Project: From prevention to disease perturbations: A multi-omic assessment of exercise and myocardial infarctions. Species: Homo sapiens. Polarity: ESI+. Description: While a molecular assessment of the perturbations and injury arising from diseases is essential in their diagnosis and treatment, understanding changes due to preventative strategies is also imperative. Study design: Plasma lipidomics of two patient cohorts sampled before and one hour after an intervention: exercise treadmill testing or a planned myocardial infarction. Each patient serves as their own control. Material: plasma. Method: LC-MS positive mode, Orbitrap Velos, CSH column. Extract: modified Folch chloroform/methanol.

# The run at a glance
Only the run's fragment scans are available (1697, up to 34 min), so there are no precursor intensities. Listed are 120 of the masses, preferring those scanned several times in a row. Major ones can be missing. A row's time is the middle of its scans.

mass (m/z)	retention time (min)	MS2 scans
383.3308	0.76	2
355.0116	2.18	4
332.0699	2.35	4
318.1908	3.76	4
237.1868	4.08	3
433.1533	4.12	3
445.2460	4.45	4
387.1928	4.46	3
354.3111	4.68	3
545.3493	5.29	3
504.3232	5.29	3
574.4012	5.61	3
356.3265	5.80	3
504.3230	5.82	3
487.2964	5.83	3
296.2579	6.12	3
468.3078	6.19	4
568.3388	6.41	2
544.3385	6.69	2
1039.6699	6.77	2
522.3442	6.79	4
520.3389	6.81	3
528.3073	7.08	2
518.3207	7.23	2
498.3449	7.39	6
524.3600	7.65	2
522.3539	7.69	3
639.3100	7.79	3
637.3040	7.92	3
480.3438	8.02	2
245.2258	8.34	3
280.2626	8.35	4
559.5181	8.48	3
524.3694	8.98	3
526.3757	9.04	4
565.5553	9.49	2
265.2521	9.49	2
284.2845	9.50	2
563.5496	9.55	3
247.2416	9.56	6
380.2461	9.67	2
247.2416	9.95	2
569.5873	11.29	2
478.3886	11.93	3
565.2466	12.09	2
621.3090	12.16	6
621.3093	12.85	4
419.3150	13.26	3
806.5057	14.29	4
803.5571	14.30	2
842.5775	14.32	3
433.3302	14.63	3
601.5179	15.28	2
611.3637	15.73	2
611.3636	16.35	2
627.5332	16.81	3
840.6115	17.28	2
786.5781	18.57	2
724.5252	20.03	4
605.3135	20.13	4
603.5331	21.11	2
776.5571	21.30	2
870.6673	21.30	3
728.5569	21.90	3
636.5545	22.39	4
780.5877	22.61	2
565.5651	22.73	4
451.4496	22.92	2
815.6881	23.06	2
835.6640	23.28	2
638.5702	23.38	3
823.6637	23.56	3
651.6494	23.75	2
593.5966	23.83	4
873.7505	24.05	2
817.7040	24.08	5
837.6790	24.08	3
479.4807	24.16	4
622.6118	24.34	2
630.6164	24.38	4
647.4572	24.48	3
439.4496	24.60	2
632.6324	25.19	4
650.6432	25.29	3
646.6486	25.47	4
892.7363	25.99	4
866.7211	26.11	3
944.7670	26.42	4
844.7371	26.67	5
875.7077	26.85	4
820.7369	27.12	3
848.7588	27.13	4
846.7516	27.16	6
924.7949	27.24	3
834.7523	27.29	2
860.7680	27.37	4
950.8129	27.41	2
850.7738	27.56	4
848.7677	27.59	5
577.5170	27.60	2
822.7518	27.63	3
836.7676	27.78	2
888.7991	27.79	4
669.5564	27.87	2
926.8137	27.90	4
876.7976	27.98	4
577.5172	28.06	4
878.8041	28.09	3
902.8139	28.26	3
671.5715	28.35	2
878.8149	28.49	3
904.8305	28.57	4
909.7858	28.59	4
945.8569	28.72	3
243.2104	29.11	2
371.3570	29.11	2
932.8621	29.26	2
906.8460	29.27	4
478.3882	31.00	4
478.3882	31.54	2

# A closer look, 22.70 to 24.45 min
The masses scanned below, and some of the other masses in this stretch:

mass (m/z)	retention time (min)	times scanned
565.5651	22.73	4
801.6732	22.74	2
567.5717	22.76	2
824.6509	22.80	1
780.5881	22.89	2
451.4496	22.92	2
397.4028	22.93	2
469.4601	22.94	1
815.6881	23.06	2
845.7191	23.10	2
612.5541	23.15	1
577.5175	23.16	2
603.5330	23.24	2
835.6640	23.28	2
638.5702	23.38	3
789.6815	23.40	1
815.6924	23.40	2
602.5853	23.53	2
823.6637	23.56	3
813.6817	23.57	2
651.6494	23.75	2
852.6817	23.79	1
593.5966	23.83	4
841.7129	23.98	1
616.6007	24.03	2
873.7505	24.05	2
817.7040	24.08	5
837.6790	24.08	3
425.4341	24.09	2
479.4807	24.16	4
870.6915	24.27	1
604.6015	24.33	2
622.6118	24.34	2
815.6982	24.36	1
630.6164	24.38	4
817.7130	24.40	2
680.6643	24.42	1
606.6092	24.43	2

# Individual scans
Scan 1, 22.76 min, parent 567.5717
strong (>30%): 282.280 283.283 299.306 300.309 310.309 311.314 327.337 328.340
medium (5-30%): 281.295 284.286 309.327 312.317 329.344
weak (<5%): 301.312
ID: Composition C36H73N2O2+; not identified further. The selected precursor is its M+2 isotope peak.

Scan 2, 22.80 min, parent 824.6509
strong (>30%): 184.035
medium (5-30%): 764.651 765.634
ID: Ion formula probably C48H91NO7P+. A better scan would help confirm this.

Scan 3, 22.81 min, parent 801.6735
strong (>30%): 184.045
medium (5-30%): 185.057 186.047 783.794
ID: Ion formula probably C46H92N2O6P+. The selected precursor is its M+2 isotope peak.

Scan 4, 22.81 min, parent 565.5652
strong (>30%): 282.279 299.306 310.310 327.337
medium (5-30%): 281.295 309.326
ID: Likely N-[2-(hexadecanoylamino)ethyl]octadecanamide, CCCCCCCCCCCCCCCCCC(=O)NCCNC(=O)CCCCCCCCCCCCCCC or a close isomer (C36H72N2O2, [M+H]+). Class: Fatty Acyls.
Annotated peaks: 281.295: C18H37N2+; 282.279: C18H36NO+; 299.306: C18H39N2O+; 309.326: C20H41N2+; 310.310: C20H40NO+; 327.337: C20H43N2O+

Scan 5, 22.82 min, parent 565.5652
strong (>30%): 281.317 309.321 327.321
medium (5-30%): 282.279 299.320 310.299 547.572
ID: Composition C36H73N2O2+; not identified further. A better scan would help confirm this. Much of the strong signal is not assigned to this ion.

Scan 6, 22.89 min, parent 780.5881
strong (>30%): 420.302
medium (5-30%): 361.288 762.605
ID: Tentatively the lipid PE 40:3 (C45H84NO8P, [M+H-H2O]+).
Annotated peaks: 361.288: C27H37+

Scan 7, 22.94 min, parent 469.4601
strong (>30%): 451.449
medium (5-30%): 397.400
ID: Composition C30H61O3+; not identified further.
Annotated peaks: 451.449: C30H59O2+ (loss of H2O)

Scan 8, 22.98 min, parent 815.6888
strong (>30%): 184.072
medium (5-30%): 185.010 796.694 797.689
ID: Ion formula probably C47H94N2O6P+. The selected precursor is its M+2 isotope peak.

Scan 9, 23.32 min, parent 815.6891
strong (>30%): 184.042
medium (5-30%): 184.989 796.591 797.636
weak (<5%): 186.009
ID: Ion formula probably C47H94N2O6P+. The selected precursor is its M+2 isotope peak.

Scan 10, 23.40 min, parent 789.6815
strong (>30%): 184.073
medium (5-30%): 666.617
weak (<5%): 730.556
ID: sphingomyelin; SM 40:0;O2; C45H93N2O6P; [M+H]+. Sum composition; the individual chains are not resolved.
Annotated peaks: 184.073: C5H15NO4P+

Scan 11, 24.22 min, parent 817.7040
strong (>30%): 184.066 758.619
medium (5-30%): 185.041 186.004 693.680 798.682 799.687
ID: Ion formula probably C47H96N2O6P+. The selected precursor is its M+2 isotope peak.

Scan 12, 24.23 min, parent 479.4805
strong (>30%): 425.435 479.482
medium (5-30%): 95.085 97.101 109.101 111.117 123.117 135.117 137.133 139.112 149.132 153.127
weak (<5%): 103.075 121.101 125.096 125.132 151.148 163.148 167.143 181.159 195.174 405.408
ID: Ion formula probably C32H63O2+.
Annotated peaks: 95.085: C7H11+; 97.101: C7H13+; 103.075: C5H11O2+; 109.101: C8H13+; 111.117: C8H15+; 121.101: C9H13+; 123.117: C9H15+; 125.096: C8H13O+; 125.132: C9H17+; 135.117: C10H15+; 137.133: C10H17+; 139.112: C9H15O+; 149.132: C11H17+; 151.148: C11H19+; 153.127: C10H17O+; 163.148: C12H19+; 167.143: C11H19O+; 181.159: C12H21O+; 195.174: C13H23O+; 405.408: C28H53O+ (loss of C4H10O); 425.435: C28H57O2+ (loss of C4H6); 479.482: C32H63O2+ precursor

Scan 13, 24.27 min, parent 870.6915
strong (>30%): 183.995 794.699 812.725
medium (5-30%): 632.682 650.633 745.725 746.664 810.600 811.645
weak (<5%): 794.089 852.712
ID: Ion formula probably C50H97NO8P+. A better scan would help confirm this.

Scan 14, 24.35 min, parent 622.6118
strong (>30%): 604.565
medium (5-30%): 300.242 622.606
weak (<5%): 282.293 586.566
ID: Composition C40H80NO3+; not identified further. A better scan would help confirm this. Much of the strong signal is not assigned to this ion.

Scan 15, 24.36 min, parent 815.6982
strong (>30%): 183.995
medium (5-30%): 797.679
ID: Composition C47H96N2O6P+; not identified further.

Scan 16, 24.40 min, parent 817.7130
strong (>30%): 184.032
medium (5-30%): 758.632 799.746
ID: Ion formula probably C47H98N2O6P+. A better scan would help confirm this.

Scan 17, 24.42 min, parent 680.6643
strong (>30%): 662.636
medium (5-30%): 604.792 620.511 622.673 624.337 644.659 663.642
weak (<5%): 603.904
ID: Likely inorganic or metal-containing ion.

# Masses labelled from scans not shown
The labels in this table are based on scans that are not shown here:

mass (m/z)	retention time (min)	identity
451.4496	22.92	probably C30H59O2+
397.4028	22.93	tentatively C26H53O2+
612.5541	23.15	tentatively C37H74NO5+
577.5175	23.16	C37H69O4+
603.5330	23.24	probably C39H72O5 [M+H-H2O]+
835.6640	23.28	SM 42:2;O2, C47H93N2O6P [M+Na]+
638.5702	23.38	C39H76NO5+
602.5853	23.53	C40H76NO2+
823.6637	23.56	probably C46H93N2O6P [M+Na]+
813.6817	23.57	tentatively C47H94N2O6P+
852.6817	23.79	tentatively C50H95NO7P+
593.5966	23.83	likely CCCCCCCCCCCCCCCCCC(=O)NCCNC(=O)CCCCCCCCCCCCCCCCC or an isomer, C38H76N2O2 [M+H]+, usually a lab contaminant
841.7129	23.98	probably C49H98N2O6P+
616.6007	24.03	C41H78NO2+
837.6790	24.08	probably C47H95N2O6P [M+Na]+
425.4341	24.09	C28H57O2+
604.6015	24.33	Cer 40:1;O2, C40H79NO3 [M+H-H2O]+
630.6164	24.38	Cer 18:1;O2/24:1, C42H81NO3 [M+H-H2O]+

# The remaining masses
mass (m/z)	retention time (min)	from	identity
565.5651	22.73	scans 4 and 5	likely N-[2-(hexadecanoylamino)ethyl]octadecanamide or an isomer, C36H72N2O2 [M+H]+, usually a lab contaminant
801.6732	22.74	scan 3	perhaps an isotope peak of C46H92N2O6P+
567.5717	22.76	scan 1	perhaps an isotope peak of C36H73N2O2+
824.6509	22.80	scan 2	tentatively C48H91NO7P+
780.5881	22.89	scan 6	tentatively PE 40:3, C45H84NO8P [M+H-H2O]+
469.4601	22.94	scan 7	C30H61O3+
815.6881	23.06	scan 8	perhaps an isotope peak of C47H94N2O6P+
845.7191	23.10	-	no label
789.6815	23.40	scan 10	SM 40:0;O2, C45H93N2O6P [M+H]+
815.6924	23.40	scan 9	perhaps an isotope peak of C47H94N2O6P+
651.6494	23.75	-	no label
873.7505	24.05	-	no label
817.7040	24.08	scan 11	perhaps an isotope peak of C47H96N2O6P+
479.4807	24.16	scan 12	tentatively C32H63O2+
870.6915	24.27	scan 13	tentatively C50H97NO8P+
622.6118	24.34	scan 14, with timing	probably [M+H]+ of the molecule that gives 604.6015 (Cer 40:1;O2)
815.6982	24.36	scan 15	probably C47H96N2O6P+
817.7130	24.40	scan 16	tentatively C47H98N2O6P+
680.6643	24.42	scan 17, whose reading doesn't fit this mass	no label
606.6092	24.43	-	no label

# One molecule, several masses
- At 24.33 min, 2 masses probably come from one molecule, Cer 40:1;O2 (C40H79NO3): 604.6015 [M+H-H2O]+ and 622.6118 [M+H]+.